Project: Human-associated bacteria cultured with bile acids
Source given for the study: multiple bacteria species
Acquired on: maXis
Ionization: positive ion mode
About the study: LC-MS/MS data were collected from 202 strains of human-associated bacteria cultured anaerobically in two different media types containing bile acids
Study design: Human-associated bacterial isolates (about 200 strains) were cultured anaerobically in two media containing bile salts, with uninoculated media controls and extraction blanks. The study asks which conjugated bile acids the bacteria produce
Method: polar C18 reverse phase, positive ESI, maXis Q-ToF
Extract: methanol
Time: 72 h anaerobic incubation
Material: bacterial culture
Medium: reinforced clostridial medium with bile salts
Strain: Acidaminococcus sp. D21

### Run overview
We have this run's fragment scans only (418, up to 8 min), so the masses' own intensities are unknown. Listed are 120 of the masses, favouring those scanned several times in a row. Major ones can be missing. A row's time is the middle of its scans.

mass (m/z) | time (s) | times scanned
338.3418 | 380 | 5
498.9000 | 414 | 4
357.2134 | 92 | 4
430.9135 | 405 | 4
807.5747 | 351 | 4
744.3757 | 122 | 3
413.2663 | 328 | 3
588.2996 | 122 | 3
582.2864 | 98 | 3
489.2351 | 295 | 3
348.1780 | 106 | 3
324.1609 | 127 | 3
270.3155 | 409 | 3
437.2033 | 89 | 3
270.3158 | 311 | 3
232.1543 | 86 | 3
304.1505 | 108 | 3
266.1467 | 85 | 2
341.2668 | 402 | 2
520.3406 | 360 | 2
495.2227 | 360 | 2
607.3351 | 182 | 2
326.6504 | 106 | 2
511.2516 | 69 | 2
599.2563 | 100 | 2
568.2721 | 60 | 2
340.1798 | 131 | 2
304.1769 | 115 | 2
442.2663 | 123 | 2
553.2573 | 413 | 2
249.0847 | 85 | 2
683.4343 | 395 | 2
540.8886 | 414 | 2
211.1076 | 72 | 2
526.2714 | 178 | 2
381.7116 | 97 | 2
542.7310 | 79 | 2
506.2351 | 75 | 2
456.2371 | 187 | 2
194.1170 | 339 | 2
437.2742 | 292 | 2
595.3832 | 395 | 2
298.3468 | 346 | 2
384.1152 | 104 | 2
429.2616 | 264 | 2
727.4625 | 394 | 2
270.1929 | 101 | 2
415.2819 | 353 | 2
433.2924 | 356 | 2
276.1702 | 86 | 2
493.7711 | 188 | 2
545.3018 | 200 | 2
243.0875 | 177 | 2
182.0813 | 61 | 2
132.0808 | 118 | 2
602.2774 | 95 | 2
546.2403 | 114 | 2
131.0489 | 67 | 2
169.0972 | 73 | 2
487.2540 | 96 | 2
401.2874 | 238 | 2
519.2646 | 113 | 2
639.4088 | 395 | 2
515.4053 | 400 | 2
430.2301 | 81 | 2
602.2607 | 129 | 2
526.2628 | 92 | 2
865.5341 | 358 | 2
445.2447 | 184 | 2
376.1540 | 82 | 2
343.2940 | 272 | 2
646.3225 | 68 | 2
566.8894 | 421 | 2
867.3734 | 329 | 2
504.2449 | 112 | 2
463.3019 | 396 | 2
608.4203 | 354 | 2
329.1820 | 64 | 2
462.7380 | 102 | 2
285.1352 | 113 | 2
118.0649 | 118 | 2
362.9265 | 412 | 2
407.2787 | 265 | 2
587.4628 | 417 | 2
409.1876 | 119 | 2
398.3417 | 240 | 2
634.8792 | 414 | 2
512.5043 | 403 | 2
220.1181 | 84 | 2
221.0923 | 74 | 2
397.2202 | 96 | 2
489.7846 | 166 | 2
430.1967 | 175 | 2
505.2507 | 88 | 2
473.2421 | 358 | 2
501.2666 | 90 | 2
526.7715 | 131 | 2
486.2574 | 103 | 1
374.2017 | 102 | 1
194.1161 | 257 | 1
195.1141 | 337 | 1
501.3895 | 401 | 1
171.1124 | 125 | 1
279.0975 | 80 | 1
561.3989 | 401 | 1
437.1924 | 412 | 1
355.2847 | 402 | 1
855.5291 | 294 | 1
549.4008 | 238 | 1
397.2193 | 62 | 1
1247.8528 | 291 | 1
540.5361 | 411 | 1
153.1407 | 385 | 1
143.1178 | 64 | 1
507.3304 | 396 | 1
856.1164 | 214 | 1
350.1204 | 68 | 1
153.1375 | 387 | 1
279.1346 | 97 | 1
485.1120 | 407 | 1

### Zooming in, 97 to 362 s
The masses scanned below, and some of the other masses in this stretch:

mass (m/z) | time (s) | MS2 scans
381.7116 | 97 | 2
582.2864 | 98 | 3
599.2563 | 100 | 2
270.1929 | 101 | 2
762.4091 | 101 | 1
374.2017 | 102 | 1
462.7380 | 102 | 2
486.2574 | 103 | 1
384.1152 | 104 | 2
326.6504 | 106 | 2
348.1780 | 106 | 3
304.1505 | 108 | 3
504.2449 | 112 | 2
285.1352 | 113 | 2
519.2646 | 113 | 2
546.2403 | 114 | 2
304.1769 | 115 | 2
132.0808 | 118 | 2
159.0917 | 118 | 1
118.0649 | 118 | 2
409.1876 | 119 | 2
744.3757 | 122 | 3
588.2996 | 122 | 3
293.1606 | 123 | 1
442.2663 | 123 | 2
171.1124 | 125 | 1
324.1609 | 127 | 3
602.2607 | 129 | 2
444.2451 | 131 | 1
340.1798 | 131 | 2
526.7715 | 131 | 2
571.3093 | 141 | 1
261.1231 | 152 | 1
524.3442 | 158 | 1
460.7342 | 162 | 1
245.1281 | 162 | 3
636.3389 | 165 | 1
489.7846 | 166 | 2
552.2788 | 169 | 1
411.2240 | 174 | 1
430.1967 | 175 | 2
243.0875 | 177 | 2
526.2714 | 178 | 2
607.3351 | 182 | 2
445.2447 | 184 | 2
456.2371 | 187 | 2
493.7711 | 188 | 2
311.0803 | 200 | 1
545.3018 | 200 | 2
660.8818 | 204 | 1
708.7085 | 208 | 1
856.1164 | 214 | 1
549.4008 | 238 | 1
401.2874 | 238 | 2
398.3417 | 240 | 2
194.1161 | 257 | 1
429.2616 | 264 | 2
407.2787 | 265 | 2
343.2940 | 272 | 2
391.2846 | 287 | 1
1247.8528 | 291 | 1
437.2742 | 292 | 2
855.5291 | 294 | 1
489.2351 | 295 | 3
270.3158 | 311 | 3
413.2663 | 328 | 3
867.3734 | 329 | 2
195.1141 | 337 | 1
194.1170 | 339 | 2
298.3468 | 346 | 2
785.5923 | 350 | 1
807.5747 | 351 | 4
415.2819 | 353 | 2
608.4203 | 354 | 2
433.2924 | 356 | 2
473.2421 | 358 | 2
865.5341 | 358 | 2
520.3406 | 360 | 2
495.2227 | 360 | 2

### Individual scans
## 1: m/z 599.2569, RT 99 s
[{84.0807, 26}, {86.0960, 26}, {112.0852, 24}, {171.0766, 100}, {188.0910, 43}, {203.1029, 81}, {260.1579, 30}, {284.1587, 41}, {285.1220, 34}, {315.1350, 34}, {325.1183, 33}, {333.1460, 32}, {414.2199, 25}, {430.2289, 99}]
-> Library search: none. No formula scored well. By mass alone: 86.0960 C5H12N+, 84.0807 C5H10N+. Often a marker: 86.0960 (leucine or isoleucine immonium), 84.0807 (lysine or pipecolate immonium); isomers are possible.

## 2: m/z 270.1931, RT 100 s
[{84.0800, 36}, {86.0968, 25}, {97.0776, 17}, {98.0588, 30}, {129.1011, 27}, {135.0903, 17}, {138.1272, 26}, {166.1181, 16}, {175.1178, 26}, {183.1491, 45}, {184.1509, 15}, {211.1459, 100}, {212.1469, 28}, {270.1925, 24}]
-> Best ion formula, uncertain: C12H24N5O2+. A better scan would help confirm this.

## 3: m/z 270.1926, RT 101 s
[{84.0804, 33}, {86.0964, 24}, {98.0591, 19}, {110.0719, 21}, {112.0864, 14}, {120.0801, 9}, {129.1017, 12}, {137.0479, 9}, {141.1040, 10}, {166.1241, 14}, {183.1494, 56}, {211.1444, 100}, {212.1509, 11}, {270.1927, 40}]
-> Ion C12H24N5O2+, likely [M+H]+ of C12H23N5O2; structure open. Class: Carboxylic acids and derivatives.
Fragment ions:
84.0804 C5H10N+
86.0964 C5H12N+
98.0591 C5H8NO+
110.0719 C5H8N3+
112.0864 C5H10N3+
120.0801 C8H10N+
129.1017 C6H13N2O+
183.1494 C10H19N2O+
211.1444 C11H19N2O2+
212.1509 C9H18N5O+
270.1927 C12H24N5O2+ (precursor)
Possible structures for C12H23N5O2 [M+H]+ (probability):
cyclo(L-Leu-Arg), CC(C)CC1NC(=O)C(CCCNC(=N)N)NC1=O 0.49
CCC(C)C1NC(=O)C(CCCNC(=N)N)NC1=O (in silico) 0.08
other 0.43

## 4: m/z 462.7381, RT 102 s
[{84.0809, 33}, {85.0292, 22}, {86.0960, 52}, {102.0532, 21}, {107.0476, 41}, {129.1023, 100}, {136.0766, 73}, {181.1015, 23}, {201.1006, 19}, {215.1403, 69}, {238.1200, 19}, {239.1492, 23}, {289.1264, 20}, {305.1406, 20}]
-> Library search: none. No formula scored well. By mass alone: 136.0766 C8H10NO+, 86.0960 C5H12N+, 85.0292 C4H5O2+, 84.0809 C5H10N+. Often a marker: 136.0766 (tyrosine immonium), 86.0960 (leucine or isoleucine immonium), 84.0809 (lysine or pipecolate immonium); isomers are possible.

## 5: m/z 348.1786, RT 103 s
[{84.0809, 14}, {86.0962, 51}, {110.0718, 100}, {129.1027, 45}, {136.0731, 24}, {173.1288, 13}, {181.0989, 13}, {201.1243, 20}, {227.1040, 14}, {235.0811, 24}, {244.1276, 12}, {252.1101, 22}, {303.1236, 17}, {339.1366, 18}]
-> Best ion formula, uncertain: C14H26N3O7+. A better scan would help confirm this.
Fragment ions:
84.0809 C5H10N+
86.0962 C5H12N+
110.0718 C5H8N3+
129.1027 C6H13N2O+
173.1288 C8H17N2O2+
201.1243 C9H17N2O3+
227.1040 C13H13N3O+•
235.0811 C9H15O7+
252.1101 C12H16N2O4+•

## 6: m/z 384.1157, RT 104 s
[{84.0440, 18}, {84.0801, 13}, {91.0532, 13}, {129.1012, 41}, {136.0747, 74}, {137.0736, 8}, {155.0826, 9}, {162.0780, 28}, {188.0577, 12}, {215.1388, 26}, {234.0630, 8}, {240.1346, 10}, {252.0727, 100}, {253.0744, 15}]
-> Likely S-N6-succinyladenosine, O=C(O)CC(Nc1ncnc2c1ncn2C1OC(CO)C(O)C1O)C(=O)O (C14H17N5O8, [M+H]+). Class: Purine nucleosides.
Fragment ions:
84.0440 C4H6NO+
84.0801 C5H10N+
91.0532 C7H7+
162.0780 C7H8N5+
234.0630 C9H8N5O3+
240.1346 C11H18N3O3+
252.0727 C9H10N5O4+ (*n1cnc2c(NC(CC(=O)O)C(=O)O)ncnc21)
Possible structures for C14H17N5O8 [M+H]+ (probability):
S-N6-succinyladenosine, O=C(O)CC(Nc1ncnc2c1ncn2C1OC(CO)C(O)C1O)C(=O)O 0.79
other 0.21

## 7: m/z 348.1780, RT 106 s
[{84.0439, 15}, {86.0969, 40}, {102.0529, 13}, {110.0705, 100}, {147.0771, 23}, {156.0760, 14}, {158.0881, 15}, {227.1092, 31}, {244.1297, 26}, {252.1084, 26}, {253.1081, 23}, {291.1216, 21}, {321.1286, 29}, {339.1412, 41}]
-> Best ion formula, uncertain: C14H26N3O7+. A better scan would help confirm this.
Fragment ions:
84.0439 C4H6NO+
86.0969 C5H12N+
110.0705 C5H8N3+
147.0771 C5H11N2O3+
156.0760 C6H10N3O2+
244.1297 C10H18N3O4+
252.1084 C9H18NO7+
253.1081 C13H17O5+

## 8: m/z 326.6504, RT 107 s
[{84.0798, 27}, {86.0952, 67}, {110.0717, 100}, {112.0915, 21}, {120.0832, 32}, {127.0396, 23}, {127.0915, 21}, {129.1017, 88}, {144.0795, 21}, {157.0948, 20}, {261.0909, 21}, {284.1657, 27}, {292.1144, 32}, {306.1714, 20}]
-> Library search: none. No formula scored well. By mass alone: 84.0798 C5H10N+. Often a marker: 84.0798 (lysine or pipecolate immonium); isomers are possible.

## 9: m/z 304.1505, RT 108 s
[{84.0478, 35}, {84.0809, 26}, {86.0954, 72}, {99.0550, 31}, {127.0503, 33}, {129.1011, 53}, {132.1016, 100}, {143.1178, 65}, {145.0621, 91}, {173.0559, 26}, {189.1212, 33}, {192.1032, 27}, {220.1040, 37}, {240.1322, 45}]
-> The ion is C12H22N3O6+.

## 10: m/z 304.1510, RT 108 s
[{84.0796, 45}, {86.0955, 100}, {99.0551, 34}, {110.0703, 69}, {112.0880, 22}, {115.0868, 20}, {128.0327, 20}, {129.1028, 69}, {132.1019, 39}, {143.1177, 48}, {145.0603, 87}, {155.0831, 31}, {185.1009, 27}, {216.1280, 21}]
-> Best ion formula, uncertain: C12H22N3O6+.
Fragment ions:
86.0955 C5H12N+
99.0551 C4H7N2O+
110.0703 C5H8N3+
115.0868 C5H11N2O+
129.1028 C6H13N2O+
132.1019 C6H14NO2+
143.1177 C7H15N2O+
145.0603 C5H9N2O3+
Possible structures for C12H21N3O6 [M+H]+ (probability):
Asp-Gly-Ile, CCC(C)C(NC(=O)CNC(=O)C(N)CC(=O)O)C(=O)O 0.14
Asp-Gly-Leu, CC(C)CC(NC(=O)CNC(=O)C(N)CC(=O)O)C(=O)O 0.09
Gly-Asp-Ile, CCC(C)C(NC(=O)C(CC(=O)O)NC(=O)CN)C(=O)O 0.06
Leu-Gly-Asp, CC(C)CC(N)C(=O)NCC(=O)NC(CC(=O)O)C(=O)O 0.04
other 0.67

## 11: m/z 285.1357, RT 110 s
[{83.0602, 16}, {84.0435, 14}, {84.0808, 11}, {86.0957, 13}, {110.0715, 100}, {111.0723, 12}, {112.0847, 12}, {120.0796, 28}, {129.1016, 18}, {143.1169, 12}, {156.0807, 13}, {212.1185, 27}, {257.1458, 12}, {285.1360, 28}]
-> Ion C15H17N4O2+, likely [M+H]+ of C15H16N4O2; structure open. A better scan would help confirm this.
Fragment ions:
83.0602 C4H7N2+
84.0435 C4H6NO+
84.0808 C5H10N+
86.0957 C5H12N+
110.0715 C5H8N3+
156.0807 C11H10N+
212.1185 C13H14N3+
Possible structures for C15H16N4O2 [M+H]+ (probability):
CYCLO(-HIS-PHE), O=C1NC(Cc2cnc[nH]2)C(=O)NC1Cc1ccccc1 0.28
other 0.72

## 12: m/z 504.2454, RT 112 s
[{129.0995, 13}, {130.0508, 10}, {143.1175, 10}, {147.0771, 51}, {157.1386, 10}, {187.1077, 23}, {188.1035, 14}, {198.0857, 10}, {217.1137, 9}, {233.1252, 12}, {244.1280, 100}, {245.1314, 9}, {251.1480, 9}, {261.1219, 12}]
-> Best ion formula, uncertain: C24H34N5O7+.
Fragment ions:
130.0508 C5H8NO3+
143.1175 C7H15N2O+
147.0771 C5H11N2O3+
187.1077 C8H15N2O3+
188.1035 C7H14N3O3+
233.1252 C8H17N4O4+
244.1280 C10H18N3O4+
251.1480 C11H23O6+

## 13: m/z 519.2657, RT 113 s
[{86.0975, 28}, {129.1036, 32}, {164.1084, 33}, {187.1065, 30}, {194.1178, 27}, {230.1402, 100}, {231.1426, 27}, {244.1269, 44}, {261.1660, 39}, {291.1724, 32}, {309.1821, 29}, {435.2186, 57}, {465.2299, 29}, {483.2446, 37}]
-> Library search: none. No formula scored well. Neutral losses: 2 H2O to 483.2446.

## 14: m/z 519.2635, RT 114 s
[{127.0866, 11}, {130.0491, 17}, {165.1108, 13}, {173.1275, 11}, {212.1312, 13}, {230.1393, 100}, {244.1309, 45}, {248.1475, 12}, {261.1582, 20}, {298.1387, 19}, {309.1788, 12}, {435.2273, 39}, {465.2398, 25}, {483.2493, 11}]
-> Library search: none. No formula scored well. By mass alone: 130.0491 C5H8NO3+.

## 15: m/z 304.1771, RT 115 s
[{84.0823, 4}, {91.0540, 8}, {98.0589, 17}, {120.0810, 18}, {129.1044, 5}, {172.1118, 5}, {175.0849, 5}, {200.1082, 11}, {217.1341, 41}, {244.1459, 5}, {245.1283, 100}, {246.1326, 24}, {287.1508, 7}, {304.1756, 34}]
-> Likely N=C(N)NCCCC1NC(=O)C(Cc2ccccc2)NC1=O or a close isomer (C15H21N5O2, [M+H]+). Class: Carboxylic acids and derivatives.
Fragment ions:
91.0540 C7H7+
120.0810 C8H10N+
172.1118 C12H14N+
217.1341 C13H17N2O+
244.1459 C14H18N3O+
245.1283 C14H17N2O2+
287.1508 C15H19N4O2+
304.1756 C15H22N5O2+ (precursor)

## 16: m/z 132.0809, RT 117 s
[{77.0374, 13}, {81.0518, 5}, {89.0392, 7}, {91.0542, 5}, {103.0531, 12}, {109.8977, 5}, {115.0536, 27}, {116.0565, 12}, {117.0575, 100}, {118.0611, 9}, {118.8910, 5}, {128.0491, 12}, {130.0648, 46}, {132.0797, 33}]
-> The ion is C9H10N+. A better scan would help confirm this.
Fragment ions:
89.0392 C7H5+
91.0542 C7H7+
115.0536 C9H7+
117.0575 C8H7N+•
132.0797 C9H10N+ (precursor)

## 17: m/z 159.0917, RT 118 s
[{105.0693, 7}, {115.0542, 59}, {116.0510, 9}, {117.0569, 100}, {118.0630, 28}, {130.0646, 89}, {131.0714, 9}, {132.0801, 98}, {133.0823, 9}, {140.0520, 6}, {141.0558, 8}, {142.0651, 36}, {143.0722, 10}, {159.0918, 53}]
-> Ion C10H11N2+, likely [M+H]+ of C10H10N2; structure open. Class: Indoles and derivatives.
Fragment ions:
105.0693 C8H9+
115.0542 C9H7+
117.0569 C8H7N+•
130.0646 C9H8N+
132.0801 C9H10N+
142.0651 C10H8N+
159.0918 C10H11N2+ (precursor)
Possible structures for C10H10N2 [M+H]+ (probability):
1,2,3,4-tetrahydropyrrolo[2,3-b]indole, c1ccc2c3c([nH]c2c1)NCC3 0.39
3-(aziridin-2-yl)-1H-indole, c1ccc2c(C3CN3)c[nH]c2c1 0.10
2-(1H-indol-3-yl)ethanimine, N=CCc1c[nH]c2ccccc12 0.06
other 0.45

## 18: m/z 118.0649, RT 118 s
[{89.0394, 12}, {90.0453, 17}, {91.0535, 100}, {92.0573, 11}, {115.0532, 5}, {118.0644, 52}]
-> The ion is C8H8N+.
Fragment ions:
89.0394 C7H5+
91.0535 C7H7+

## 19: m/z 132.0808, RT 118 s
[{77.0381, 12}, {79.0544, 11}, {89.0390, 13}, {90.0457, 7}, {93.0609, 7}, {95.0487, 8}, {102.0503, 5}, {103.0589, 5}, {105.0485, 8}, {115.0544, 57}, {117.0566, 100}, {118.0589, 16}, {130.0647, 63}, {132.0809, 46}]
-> The ion is C9H10N+. Possibly formed in the source.
Fragment ions:
77.0381 C6H5+
79.0544 C6H7+
89.0390 C7H5+
115.0544 C9H7+
117.0566 C8H7N+•
132.0809 C9H10N+ (precursor)

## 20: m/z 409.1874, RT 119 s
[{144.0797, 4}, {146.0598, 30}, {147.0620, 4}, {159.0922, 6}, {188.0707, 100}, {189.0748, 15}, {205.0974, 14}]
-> The ion is C22H25N4O4+.
Fragment ions:
146.0598 C9H8NO+
159.0922 C10H11N2+
188.0707 C11H10NO2+
205.0974 C11H13N2O2+

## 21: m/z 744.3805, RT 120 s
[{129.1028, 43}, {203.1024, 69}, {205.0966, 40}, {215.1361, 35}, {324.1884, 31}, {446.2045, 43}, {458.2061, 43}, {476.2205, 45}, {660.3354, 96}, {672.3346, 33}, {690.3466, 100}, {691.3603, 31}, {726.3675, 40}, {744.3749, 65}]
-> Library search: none. Ranked ion formulas (unconfirmed): C43H52F2N3O6+ 0.50; C44H53F3N3O2S+ 0.50. Neutral losses: H2O to 726.3675, 3 H2O to 690.3466. By mass alone: 129.1028 C6H13N2O+.

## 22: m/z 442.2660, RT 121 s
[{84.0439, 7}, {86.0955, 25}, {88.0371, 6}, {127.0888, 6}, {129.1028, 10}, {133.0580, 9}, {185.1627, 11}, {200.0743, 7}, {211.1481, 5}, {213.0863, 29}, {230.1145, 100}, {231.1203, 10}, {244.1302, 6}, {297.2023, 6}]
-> Ion C20H36N5O6+, likely [M+H]+ of C20H35N5O6; structure open.
Fragment ions:
84.0439 C4H6NO+
86.0955 C5H12N+
129.1028 C6H13N2O+
211.1481 C16H19+
213.0863 C9H13N2O4+
297.2023 C12H29N2O6+
Possible structures for C20H35N5O6 [M+H]+ (probability):
CC(C)CC(N)C(=O)NC(C(=O)N1CCCC1C(=O)NC(CC(N)=O)C(=O)O)C(C)C (in silico) 0.09
CCC(C)C(N)C(=O)NC(C(=O)N1CCCC1C(=O)NC(CC(N)=O)C(=O)O)C(C)C (in silico) 0.06
other 0.85

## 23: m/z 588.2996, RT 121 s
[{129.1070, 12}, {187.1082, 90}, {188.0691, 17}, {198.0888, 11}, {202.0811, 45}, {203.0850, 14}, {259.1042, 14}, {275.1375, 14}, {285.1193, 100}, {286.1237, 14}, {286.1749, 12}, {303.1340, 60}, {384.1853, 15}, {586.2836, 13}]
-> Ion C24H42N7O10+, likely [M+H]+ of C24H41N7O10; structure open.
Fragment ions:
187.1082 C8H15N2O3+
188.0691 C9H8N4O+•
259.1042 C9H15N4O5+

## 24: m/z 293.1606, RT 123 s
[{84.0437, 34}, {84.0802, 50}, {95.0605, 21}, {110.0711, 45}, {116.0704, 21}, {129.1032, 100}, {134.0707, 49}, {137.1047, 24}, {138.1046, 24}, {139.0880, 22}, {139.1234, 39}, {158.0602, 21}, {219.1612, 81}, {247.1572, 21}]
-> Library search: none. Ranked ion formulas (unconfirmed): C14H21N4O3+ 0.70. The first would be C14H20N4O3 as [M+H]+. Assuming C14H21N4O3+: assigned ions: 219.1612 C12H19N4+, 158.0602 C10H8NO+, 139.1234 C8H15N2+, 134.0707 C7H8N3+, 129.1032 C6H13N2O+, 116.0704 C5H10NO2+, 110.0711 C5H8N3+, 95.0605 C5H7N2+, 84.0802 C5H10N+, 84.0437 C4H6NO+. Neutral losses: C2H2O3 to 219.1612.

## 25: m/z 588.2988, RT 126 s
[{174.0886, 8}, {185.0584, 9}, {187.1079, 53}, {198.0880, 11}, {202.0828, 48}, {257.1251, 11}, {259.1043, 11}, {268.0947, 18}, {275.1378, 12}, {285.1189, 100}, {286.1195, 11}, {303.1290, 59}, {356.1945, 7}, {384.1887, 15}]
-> Ion C24H42N7O10+, likely [M+H]+ of C24H41N7O10; structure open. Class: Carboxylic acids and derivatives.
Fragment ions:
187.1079 C8H15N2O3+
198.0880 C8H12N3O3+
257.1251 C10H17N4O4+
259.1043 C9H15N4O5+
268.0947 C12H10N7O+
384.1887 C16H26N5O6+

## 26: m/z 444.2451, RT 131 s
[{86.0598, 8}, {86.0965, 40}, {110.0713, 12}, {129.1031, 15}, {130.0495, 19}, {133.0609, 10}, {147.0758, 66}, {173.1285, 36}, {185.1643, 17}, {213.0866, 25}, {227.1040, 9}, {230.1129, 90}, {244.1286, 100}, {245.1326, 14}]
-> Ion C19H34N5O7+, likely [M+H]+ of C19H33N5O7; structure open.
Fragment ions:
86.0598 C4H8NO+
86.0965 C5H12N+
110.0713 C5H8N3+
129.1031 C6H13N2O+
130.0495 C5H8NO3+
133.0609 C4H9N2O3+
147.0758 C5H11N2O3+
173.1285 C8H17N2O2+
185.1643 C10H21N2O+
213.0866 C9H13N2O4+
230.1129 C9H16N3O4+
244.1286 C10H18N3O4+

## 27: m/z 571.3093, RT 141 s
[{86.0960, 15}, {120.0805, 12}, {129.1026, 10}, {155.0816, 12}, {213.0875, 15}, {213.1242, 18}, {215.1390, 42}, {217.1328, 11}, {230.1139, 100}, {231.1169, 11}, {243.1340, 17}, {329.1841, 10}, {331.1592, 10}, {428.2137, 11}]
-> Best ion formula, uncertain: C25H43N6O9+.
Fragment ions:
86.0960 C5H12N+
120.0805 C8H10N+
129.1026 C6H13N2O+
155.0816 C7H11N2O2+
213.1242 C10H17N2O3+
215.1390 C10H19N2O3+
217.1328 C13H17N2O+
230.1139 C9H16N3O4+
428.2137 C18H30N5O7+
Possible structures for C25H42N6O9 [M+H]+ (probability):
CCC(C)C(NC(=O)C(N)CCC(=O)O)C(=O)NC(C(=O)N1CCCC1C(=O)NC(CC(N)=O)C(=O)O)C(C)C 0.29
other 0.71

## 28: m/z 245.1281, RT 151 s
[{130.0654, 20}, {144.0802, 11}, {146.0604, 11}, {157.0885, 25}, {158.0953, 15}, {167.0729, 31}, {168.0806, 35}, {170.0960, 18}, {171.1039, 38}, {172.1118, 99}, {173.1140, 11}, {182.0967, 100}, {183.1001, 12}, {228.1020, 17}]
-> Ion C14H17N2O2+, likely [M+H]+ of C14H16N2O2; structure open.
Fragment ions:
130.0654 C9H8N+
144.0802 C10H10N+
146.0604 C9H8NO+
157.0885 C11H11N+•
167.0729 C12H9N+•
168.0806 C12H10N+
170.0960 C12H12N+
171.1039 C12H13N+•
172.1118 C12H14N+
182.0967 C13H12N+
228.1020 C14H14NO2+
Possible structures for C14H16N2O2 [M+H]+ (probability):
CC1(C)NC(C(=O)O)Cc2c1[nH]c1ccccc21 0.36
CCC1NC(C(=O)O)Cc2c1[nH]c1ccccc21 0.18
other 0.46

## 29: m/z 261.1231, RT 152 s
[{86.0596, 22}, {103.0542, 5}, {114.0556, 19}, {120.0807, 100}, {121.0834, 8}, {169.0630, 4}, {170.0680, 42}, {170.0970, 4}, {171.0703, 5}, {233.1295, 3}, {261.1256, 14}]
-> Formula C14H16N2O3, ion [M+H]+. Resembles cyclo(Phe-4-Hyp) (O=C1NC(Cc2ccccc2)C(=O)N2CC(O)CC12) but not peak for peak; possibly an isomer.
Fragment ions:
103.0542 C8H7+
114.0556 C5H8NO2+
120.0807 C8H10N+
170.0680 C7H10N2O3+•
233.1295 C13H17N2O2+
261.1256 C14H17N2O3+ (precursor)

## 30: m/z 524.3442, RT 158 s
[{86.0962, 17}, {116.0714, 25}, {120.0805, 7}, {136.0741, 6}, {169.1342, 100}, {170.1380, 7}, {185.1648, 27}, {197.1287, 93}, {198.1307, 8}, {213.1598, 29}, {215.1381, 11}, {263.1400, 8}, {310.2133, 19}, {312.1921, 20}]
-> Ion C26H46N5O6+, likely [M+H]+ of C26H45N5O6; structure open. Class: Polypeptides.
Fragment ions:
86.0962 C5H12N+
116.0714 C5H10NO2+
120.0805 C8H10N+
169.1342 C9H17N2O+
185.1648 C10H21N2O+
197.1287 C10H17N2O2+
213.1598 C11H21N2O2+
215.1381 C10H19N2O3+
263.1400 C14H19N2O3+
310.2133 C16H28N3O3+
312.1921 C15H26N3O4+
Possible structures for C26H45N5O6 [M+H]+ (probability):
CC(C)CC(NC(=O)C(N)C(C)C)C(=O)N1CCCC1C(=O)NC(C(=O)N1CCCC1C(=O)O)C(C)C 0.45
CCC(C)C(NC(=O)C(N)C(C)C)C(=O)N1CCCC1C(=O)NC(C(=O)N1CCCC1C(=O)O)C(C)C (in silico) 0.05
other 0.50

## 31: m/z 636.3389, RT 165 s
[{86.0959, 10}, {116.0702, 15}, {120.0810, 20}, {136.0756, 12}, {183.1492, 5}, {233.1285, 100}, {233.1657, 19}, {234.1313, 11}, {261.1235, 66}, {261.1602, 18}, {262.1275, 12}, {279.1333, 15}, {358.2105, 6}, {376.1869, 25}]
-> Ion C34H46N5O7+, likely [M+H]+ of C34H45N5O7; structure open.
Fragment ions:
86.0959 C5H12N+
116.0702 C5H10NO2+
120.0810 C8H10N+
136.0756 C8H10NO+
183.1492 C10H19N2O+
233.1285 C13H17N2O2+
233.1657 C14H21N2O+
261.1235 C14H17N2O3+
261.1602 C15H21N2O2+
279.1333 C14H19N2O4+
376.1869 C19H26N3O5+
Possible structures for C34H45N5O7 [M+H]+ (probability):
CCC(C)C(NC(=O)C(N)Cc1ccccc1)C(=O)N1CCCC1C(=O)NC(Cc1ccc(O)cc1)C(=O)N1CCCC1C(=O)O (in silico) 0.07
CC(C)CC(NC(=O)C(N)Cc1ccccc1)C(=O)N1CCCC1C(=O)NC(Cc1ccc(O)cc1)C(=O)N1CCCC1C(=O)O (in silico) 0.05
other 0.88

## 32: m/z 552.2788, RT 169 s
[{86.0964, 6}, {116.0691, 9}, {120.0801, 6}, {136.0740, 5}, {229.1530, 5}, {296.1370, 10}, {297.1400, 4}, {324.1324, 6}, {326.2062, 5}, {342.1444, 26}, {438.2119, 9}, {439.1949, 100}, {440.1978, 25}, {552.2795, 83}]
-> Ion C27H39N5NaO6+, likely [M+Na]+ of C27H39N5O6; structure open. Class: Polypeptides.
Fragment ions:
86.0964 C5H12N+
120.0801 C8H10N+
136.0740 C6H11NNaO+
229.1530 C9H22N2NaO3+
552.2795 C27H39N5NaO6+ (precursor)
Possible structures for C27H39N5O6 [M+Na]+ (probability):
CCC(C)C(NC(=O)C1CCCN1C(=O)C(Cc1ccccc1)NC(=O)C1CCCN1C(=O)CN)C(=O)O 0.48
CC(C)CC(NC(=O)C1CCCN1C(=O)C(Cc1ccccc1)NC(=O)C1CCCN1C(=O)CN)C(=O)O 0.11
other 0.41

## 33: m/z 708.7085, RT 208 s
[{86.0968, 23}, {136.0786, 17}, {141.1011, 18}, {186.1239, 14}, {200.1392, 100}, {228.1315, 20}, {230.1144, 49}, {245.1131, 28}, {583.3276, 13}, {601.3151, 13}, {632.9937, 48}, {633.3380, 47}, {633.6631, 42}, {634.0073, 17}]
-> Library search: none. No formula scored well. By mass alone: 86.0968 C5H12N+. Often a marker: 86.0968 (leucine or isoleucine immonium); isomers are possible.

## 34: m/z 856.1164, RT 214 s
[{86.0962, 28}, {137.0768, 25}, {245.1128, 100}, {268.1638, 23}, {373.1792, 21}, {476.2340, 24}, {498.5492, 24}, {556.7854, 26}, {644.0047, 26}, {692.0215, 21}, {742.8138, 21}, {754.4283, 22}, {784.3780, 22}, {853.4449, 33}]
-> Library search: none. No formula scored well. By mass alone: 86.0962 C5H12N+. Often a marker: 86.0962 (leucine or isoleucine immonium); isomers are possible.

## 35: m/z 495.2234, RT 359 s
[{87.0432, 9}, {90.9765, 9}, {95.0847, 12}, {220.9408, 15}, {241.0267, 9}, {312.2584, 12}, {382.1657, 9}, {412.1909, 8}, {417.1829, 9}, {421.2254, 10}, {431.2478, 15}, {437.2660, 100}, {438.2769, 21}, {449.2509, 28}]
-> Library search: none. No formula scored well. By mass alone: 95.0847 C7H11+, 87.0432 C4H7O2+.

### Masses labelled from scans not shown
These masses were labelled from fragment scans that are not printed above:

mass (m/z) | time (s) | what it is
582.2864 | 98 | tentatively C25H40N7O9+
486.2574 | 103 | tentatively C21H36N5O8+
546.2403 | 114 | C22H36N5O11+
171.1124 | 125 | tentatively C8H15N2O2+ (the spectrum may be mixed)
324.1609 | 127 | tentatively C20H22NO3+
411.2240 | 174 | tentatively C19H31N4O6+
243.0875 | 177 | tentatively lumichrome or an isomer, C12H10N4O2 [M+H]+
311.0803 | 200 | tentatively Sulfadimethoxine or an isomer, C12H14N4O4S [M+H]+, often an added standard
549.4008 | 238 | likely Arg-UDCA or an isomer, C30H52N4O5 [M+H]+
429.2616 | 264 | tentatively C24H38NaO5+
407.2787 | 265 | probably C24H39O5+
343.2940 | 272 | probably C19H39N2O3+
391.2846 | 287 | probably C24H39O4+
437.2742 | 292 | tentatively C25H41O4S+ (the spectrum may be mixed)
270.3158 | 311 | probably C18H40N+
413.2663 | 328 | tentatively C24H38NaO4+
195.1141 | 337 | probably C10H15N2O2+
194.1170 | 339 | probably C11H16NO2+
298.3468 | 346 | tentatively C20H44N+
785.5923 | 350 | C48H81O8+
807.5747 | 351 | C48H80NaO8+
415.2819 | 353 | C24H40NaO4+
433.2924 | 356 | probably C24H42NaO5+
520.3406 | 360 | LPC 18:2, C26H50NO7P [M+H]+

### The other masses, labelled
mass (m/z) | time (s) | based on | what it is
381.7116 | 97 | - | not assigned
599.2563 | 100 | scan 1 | not assigned
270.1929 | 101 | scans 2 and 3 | probably C12H23N5O2 [M+H]+
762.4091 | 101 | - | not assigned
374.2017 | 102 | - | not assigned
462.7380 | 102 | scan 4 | not assigned
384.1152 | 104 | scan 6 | likely S-N6-succinyladenosine, C14H17N5O8 [M+H]+
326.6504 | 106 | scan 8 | not assigned
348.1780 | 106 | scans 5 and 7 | tentatively C14H26N3O7+
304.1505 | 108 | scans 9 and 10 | probably C12H22N3O6+
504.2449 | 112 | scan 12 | tentatively C24H34N5O7+
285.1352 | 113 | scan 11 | probably C15H16N4O2 [M+H]+
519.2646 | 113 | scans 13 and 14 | not assigned
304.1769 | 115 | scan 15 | likely N=C(N)NCCCC1NC(=O)C(Cc2ccccc2)NC1=O or an isomer, C15H21N5O2 [M+H]+
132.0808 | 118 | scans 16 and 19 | probably C9H10N+
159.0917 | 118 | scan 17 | probably C10H10N2 [M+H]+
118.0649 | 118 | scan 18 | C8H8N+
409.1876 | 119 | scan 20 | C22H25N4O4+
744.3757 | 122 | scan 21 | not assigned
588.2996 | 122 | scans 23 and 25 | probably C24H41N7O10 [M+H]+
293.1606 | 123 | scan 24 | not assigned
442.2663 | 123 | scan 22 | probably C20H35N5O6 [M+H]+
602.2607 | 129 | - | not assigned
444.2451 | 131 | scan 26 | probably C19H33N5O7 [M+H]+
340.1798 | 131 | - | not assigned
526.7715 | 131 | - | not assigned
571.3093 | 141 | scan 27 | tentatively C25H43N6O9+
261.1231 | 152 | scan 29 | tentatively cyclo(Phe-4-Hyp) or an isomer, C14H16N2O3 [M+H]+
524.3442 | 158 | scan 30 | probably C26H45N5O6 [M+H]+
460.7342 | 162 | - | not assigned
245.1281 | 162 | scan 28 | probably C14H16N2O2 [M+H]+
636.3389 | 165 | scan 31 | probably C34H45N5O7 [M+H]+
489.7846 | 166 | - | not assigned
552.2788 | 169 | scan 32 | probably C27H39N5O6 [M+Na]+
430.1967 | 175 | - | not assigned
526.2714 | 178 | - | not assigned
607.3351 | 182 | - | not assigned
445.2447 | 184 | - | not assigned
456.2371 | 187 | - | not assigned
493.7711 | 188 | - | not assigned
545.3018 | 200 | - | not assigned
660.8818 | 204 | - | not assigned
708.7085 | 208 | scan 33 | not assigned
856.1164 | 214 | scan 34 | not assigned
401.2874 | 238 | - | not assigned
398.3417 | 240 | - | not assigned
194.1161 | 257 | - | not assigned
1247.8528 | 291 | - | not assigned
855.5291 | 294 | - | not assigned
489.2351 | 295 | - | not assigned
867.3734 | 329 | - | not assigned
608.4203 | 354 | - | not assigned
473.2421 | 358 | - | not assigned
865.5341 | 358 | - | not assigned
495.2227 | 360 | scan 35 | not assigned